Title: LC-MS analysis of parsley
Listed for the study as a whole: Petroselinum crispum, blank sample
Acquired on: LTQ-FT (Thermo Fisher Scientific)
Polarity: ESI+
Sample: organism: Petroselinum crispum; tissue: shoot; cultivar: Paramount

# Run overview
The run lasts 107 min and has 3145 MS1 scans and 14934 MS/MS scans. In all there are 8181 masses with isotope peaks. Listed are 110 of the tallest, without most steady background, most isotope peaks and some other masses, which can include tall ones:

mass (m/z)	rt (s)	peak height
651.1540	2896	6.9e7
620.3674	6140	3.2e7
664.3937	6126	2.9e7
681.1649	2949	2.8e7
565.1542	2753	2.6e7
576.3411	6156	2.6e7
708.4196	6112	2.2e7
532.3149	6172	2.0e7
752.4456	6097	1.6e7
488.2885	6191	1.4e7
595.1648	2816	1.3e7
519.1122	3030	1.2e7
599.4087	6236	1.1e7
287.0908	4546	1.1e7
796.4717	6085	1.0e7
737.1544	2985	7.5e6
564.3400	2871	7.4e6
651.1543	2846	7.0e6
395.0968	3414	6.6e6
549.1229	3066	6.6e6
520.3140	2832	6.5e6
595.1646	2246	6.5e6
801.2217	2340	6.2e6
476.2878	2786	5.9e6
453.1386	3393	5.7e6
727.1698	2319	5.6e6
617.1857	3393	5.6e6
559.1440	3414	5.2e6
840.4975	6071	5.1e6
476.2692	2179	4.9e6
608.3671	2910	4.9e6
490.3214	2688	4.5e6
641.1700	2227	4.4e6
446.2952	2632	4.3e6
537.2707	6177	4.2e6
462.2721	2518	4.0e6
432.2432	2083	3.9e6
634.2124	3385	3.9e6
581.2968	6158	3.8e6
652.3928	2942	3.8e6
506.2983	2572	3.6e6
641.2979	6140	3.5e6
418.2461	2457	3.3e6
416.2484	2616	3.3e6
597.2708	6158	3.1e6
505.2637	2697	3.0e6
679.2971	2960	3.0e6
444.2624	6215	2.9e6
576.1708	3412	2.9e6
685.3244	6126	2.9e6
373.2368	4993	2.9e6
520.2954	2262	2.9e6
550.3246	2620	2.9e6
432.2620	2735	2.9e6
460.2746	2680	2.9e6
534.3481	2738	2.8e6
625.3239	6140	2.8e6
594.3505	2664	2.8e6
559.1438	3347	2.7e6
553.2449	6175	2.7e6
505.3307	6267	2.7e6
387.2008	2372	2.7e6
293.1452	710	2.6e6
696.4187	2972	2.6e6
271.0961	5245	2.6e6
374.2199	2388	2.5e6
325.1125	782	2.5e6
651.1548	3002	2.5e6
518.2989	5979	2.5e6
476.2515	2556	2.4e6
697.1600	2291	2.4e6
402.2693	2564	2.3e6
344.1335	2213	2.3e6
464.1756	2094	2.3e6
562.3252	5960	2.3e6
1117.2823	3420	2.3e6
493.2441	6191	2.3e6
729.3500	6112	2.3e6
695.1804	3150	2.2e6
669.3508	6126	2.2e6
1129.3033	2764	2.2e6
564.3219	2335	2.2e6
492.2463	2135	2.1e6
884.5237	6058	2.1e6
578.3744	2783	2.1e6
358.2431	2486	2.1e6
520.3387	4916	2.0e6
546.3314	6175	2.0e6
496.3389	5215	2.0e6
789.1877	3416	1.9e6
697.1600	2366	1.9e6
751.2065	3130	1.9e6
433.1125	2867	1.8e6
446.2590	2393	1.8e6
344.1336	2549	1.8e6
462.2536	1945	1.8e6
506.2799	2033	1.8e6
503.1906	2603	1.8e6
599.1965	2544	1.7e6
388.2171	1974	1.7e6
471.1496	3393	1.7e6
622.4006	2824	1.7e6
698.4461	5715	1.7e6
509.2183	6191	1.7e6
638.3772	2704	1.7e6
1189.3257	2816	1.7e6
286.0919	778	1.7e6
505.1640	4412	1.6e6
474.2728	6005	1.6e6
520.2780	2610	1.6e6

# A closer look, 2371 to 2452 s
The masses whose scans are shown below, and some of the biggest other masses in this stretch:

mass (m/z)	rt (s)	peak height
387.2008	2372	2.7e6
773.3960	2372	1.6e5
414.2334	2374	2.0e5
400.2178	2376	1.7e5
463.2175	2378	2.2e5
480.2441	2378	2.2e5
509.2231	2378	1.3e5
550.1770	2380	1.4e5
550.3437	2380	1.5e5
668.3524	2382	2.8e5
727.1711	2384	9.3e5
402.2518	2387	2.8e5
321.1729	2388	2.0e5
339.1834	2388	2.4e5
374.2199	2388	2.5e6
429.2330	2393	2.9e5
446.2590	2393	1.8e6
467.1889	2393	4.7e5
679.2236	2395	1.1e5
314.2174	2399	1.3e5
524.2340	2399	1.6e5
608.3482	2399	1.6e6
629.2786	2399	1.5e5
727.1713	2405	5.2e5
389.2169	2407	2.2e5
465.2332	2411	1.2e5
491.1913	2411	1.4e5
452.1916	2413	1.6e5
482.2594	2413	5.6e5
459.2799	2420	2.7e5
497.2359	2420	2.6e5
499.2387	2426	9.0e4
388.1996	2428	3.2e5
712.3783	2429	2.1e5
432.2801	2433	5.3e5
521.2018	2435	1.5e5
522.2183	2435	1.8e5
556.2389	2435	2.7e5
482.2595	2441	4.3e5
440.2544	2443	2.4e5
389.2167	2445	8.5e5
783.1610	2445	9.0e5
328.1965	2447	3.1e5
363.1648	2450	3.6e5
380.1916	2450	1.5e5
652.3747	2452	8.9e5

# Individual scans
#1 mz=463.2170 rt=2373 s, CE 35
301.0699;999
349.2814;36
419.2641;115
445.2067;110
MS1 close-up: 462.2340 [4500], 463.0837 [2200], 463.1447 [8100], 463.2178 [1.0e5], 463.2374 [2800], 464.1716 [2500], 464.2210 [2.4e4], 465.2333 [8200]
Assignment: Mass differences fit H2O to 445.2067. Formula candidates: C22H31N4O7+, score 0.23.

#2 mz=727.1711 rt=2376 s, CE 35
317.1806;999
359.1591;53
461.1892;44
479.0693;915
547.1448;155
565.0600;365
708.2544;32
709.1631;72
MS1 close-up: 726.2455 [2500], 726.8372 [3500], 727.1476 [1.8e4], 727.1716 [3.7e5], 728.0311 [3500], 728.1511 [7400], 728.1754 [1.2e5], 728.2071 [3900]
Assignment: Best ion formula, uncertain: C31H35O20+. A better scan would help confirm this. Much of the strong signal is not assigned to this ion.

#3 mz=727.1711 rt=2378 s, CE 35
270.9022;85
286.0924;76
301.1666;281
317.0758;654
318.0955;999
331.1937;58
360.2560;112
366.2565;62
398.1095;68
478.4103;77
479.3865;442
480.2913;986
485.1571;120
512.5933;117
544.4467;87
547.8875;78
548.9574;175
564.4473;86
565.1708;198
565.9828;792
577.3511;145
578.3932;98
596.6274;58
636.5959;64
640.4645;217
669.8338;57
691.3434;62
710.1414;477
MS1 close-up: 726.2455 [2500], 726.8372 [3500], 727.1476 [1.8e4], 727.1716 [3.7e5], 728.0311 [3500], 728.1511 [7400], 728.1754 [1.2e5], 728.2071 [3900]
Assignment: Best ion formula, uncertain: C31H35O20+. A better scan would help confirm this. Much of the strong signal is not assigned to this ion.

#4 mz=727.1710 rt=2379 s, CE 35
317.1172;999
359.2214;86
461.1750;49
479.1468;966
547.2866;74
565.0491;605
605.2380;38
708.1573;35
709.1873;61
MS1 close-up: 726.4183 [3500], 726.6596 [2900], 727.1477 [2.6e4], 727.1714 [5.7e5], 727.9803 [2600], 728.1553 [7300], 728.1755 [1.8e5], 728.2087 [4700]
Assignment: Best ion formula, uncertain: C31H35O20+. A better scan would help confirm this.

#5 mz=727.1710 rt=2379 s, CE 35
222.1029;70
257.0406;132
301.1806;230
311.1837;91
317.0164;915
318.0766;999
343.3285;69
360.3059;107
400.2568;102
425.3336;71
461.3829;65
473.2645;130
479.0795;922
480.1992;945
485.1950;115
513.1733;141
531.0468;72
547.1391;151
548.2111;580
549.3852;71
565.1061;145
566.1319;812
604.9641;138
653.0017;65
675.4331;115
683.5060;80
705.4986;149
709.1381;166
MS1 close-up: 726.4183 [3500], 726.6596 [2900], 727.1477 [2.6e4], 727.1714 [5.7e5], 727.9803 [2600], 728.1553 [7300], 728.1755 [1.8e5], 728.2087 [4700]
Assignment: Best ion formula, uncertain: C31H35O20+. A better scan would help confirm this.

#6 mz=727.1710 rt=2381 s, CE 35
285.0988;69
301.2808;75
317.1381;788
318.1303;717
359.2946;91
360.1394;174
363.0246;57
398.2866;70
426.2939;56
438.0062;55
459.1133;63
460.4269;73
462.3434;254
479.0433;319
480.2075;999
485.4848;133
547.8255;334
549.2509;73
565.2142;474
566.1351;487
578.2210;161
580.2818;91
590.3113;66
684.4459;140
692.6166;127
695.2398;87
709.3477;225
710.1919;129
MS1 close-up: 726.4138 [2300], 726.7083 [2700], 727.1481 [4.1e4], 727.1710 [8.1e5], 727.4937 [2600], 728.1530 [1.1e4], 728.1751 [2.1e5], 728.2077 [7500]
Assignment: Best ion formula, uncertain: C31H35O20+. A better scan would help confirm this. Much of the strong signal is not assigned to this ion.

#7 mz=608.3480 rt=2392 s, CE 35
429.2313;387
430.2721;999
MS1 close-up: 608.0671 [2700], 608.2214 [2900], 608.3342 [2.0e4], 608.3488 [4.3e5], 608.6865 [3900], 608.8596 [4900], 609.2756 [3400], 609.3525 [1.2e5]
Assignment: Formula candidates: C38H46N3O4+, score 0.31.

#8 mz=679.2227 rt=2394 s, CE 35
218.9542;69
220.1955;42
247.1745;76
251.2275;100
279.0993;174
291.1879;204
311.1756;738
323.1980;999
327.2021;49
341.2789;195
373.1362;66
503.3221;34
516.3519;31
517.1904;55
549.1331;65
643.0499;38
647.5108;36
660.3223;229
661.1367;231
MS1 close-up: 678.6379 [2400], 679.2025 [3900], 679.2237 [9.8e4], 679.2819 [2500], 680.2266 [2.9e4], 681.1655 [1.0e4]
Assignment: Formula candidates: C24H45N2O16P2+, score 0.11.

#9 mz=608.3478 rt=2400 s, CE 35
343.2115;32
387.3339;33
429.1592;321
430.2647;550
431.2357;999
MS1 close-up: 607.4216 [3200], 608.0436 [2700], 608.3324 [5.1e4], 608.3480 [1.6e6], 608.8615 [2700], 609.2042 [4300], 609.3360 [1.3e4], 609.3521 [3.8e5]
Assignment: Not annotated.

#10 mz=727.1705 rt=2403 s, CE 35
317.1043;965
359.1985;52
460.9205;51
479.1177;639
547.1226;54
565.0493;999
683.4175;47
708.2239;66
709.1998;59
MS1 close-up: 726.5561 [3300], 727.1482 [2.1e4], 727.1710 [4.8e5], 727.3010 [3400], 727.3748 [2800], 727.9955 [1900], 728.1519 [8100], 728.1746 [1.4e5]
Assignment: Best ion formula, uncertain: C31H35O20+. A better scan would help confirm this.

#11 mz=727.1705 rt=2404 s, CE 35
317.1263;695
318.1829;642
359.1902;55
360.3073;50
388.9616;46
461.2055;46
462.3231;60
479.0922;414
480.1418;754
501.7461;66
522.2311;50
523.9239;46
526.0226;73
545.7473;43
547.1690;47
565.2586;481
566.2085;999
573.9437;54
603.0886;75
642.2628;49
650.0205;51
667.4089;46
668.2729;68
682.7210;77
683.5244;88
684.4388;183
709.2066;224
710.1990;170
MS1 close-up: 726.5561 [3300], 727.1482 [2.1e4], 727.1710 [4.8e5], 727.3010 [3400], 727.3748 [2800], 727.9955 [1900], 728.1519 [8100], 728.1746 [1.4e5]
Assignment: Best ion formula, uncertain: C31H35O20+. A better scan would help confirm this. Much of the strong signal is not assigned to this ion.

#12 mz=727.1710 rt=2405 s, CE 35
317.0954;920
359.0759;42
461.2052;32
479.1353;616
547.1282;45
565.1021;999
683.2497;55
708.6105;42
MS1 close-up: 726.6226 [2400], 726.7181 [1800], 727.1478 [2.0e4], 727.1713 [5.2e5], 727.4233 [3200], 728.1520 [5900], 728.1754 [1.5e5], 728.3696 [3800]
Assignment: Best ion formula, uncertain: C31H35O20+. A better scan would help confirm this. Estimated probability 0.84.
Peak assignments:
- 317.0954 C24H13O+
- 359.0759 C18H15O8+
- 479.1353 C26H23O9+
- 547.1282 C22H27O16+
- 565.1021 C21H25O18+

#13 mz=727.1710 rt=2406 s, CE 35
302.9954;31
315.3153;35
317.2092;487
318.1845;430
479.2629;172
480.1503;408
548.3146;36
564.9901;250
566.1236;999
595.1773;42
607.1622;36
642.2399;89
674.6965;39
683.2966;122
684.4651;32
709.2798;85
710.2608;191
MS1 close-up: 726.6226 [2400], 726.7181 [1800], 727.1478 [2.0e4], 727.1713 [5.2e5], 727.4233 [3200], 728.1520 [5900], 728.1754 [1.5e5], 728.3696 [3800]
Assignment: Best ion formula, uncertain: C31H35O20+. A better scan would help confirm this.

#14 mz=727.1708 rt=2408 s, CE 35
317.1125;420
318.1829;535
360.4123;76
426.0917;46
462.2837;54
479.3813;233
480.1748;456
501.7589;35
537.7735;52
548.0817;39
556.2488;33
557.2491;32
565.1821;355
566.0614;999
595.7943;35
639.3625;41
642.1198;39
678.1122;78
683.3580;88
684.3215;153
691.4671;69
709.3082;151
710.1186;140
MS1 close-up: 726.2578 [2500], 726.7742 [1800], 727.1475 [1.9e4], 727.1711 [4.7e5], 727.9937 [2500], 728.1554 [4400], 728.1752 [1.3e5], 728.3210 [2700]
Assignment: Best ion formula, uncertain: C31H35O20+. A better scan would help confirm this. Much of the strong signal is not assigned to this ion.

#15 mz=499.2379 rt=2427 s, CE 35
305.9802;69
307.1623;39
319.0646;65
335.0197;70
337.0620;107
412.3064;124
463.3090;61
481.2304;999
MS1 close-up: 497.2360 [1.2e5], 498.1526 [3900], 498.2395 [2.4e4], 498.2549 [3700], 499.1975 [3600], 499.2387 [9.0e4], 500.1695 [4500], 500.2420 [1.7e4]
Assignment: Formula candidates: C22H35N4O9+, score 0.24.

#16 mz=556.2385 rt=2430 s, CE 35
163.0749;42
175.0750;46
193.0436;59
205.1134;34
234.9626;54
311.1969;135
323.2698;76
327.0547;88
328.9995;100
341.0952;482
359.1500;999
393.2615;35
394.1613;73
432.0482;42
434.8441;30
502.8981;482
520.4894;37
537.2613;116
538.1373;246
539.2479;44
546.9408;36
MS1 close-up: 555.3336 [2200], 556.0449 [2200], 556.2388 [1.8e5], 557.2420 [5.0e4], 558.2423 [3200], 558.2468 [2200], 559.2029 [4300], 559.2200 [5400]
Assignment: Best ion formula, uncertain: C26H38NO12+. Estimated probability 0.78.
Peak assignments:
- 163.0749 C10H11O2+
- 175.0750 C11H11O2+
- 327.0547 C10H15O12+
- 359.1500 C20H23O6+

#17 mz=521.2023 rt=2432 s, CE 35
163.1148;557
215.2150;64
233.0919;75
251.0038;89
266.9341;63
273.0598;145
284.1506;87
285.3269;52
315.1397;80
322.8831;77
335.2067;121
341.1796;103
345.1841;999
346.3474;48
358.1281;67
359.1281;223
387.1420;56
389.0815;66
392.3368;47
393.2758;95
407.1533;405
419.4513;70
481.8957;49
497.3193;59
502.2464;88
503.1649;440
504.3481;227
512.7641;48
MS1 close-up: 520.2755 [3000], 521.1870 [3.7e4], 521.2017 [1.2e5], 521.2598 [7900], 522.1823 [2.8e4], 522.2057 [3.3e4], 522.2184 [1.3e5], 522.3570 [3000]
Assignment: No annotation.

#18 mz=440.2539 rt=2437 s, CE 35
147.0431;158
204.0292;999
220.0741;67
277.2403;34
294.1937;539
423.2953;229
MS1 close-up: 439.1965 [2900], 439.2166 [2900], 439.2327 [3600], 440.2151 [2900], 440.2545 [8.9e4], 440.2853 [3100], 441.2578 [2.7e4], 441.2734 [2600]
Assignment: Formula candidates: C25H34N3O4+, score 0.81. The first would be C25H33N3O4 as [M+H]+.

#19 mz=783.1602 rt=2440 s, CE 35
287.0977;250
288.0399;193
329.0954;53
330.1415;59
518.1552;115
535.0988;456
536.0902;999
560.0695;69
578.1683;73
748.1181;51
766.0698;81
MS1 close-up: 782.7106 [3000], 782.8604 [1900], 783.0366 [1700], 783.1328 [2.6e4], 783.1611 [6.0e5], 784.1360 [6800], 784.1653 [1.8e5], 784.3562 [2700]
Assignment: Best ion formula, uncertain: C33H35O22+. A better scan would help confirm this.

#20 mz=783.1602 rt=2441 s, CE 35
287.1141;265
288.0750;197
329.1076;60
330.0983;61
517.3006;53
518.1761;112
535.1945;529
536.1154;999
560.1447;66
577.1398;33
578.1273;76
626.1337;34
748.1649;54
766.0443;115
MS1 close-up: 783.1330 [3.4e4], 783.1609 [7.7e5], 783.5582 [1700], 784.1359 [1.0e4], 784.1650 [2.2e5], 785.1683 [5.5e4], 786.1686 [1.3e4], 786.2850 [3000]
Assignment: C33H35O22+; most likely C33H34O22 as [M+H]+. No structure assigned. A better scan would help confirm this. Estimated probability 0.71.
Peak assignments:
- 329.1076 C11H21O11+
- 518.1761 C26H30O11+•
- 536.1154 C24H24O14+•
Structure candidates, most likely first:
- 0.06 O=C(O)CC(=O)OCC1OC(Oc2cc(O)c3c(=O)cc(-c4ccc(O)c(OC5OC(COC(=O)CC(=O)O)C(O)C(O)C5O)c4)oc3c2)C(O)C(O)C1O as [M+H]+ (in silico)
- 0.05 O=C(O)CC(=O)OCC1OC(Oc2cc3c(OC4OC(COC(=O)CC(=O)O)C(O)C(O)C4O)cc(O)cc3[o+]c2-c2ccc(O)c(O)c2)C(O)C(O)C1O as [M]+
- 0.89 something else

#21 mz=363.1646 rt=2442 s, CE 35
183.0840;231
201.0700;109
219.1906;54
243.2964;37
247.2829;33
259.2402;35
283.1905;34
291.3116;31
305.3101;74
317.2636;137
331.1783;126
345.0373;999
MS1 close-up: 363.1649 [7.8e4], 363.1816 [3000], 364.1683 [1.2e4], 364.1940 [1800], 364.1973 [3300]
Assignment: Best ion formula, uncertain: C16H27O9+. A better scan would help confirm this. Much of the strong signal is not assigned to this ion.

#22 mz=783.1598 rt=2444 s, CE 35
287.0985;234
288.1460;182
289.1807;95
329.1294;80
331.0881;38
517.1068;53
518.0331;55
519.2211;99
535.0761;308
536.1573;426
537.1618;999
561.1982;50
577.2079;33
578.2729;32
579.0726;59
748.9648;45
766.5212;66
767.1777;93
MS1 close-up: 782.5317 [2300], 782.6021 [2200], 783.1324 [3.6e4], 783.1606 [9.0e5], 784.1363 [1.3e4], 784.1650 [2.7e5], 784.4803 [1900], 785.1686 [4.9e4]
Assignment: C33H35O22+; most likely C33H34O22 as [M+H]+. No structure assigned. A better scan would help confirm this. Estimated probability 0.71.
Peak assignments:
- 287.0985 C9H19O10+
- 289.1807 C18H25O3+
- 535.0761 C16H23O20+
- 537.1618 C25H29O13+
Structure candidates, most likely first:
- 0.06 O=C(O)CC(=O)OCC1OC(Oc2cc(O)c3c(=O)cc(-c4ccc(O)c(OC5OC(COC(=O)CC(=O)O)C(O)C(O)C5O)c4)oc3c2)C(O)C(O)C1O as [M+H]+ (in silico)
- 0.05 O=C(O)CC(=O)OCC1OC(Oc2cc3c(OC4OC(COC(=O)CC(=O)O)C(O)C(O)C4O)cc(O)cc3[o+]c2-c2ccc(O)c(O)c2)C(O)C(O)C1O as [M]+
- 0.89 something else

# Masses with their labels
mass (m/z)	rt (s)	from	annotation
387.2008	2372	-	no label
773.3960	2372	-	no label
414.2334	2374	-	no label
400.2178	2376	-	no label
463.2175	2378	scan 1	no label
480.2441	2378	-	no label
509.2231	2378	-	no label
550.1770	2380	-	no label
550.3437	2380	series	likely a PEG-type polymer or detergent, in a series with steps of C2H4O
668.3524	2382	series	likely a PEG-type polymer or detergent, in a series with steps of C2H4O
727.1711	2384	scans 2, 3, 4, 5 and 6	tentatively C31H35O20+ (the spectrum may be mixed)
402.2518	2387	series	likely a PEG-type polymer or detergent, in a series with steps of C2H4O
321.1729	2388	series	likely a PEG-type polymer or detergent, in a series with steps of C2H4O
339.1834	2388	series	likely a PEG-type polymer or detergent, in a series with steps of C2H4O
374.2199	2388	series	likely a PEG-type polymer or detergent, in a series with steps of C2H4O
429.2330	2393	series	likely a PEG-type polymer or detergent, in a series with steps of C2H4O
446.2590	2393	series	likely a PEG-type polymer or detergent, in a series with steps of C2H4O
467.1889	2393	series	likely a PEG-type polymer or detergent, in a series with steps of C2H4O
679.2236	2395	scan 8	no label
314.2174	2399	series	likely a PEG-type polymer or detergent, in a series with steps of C2H4O
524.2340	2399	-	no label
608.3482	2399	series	likely a PEG-type polymer or detergent, in a series with steps of C2H4O
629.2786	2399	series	likely a PEG-type polymer or detergent, in a series with steps of C2H4O
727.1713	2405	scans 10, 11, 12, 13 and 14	tentatively C31H35O20+
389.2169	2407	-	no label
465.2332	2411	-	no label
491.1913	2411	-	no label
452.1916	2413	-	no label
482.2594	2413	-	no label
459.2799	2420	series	likely a PEG-type polymer or detergent, in a series with steps of C2H4O
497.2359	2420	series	likely a PEG-type polymer or detergent, in a series with steps of C2H4O
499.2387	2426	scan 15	no label
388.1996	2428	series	likely a PEG-type polymer or detergent, in a series with steps of C2H4O
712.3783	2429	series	likely a PEG-type polymer or detergent, in a series with steps of C2H4O
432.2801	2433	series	likely a PEG-type polymer or detergent, in a series with steps of C2H4O
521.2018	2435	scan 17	no label
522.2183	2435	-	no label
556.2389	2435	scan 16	tentatively C26H38NO12+
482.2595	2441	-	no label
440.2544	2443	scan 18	no label
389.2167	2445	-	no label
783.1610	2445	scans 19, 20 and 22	probably C33H34O22 [M+H]+
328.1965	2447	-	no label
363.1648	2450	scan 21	tentatively C16H27O9+ (the spectrum may be mixed)
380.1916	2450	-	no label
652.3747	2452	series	likely a PEG-type polymer or detergent, in a series with steps of C2H4O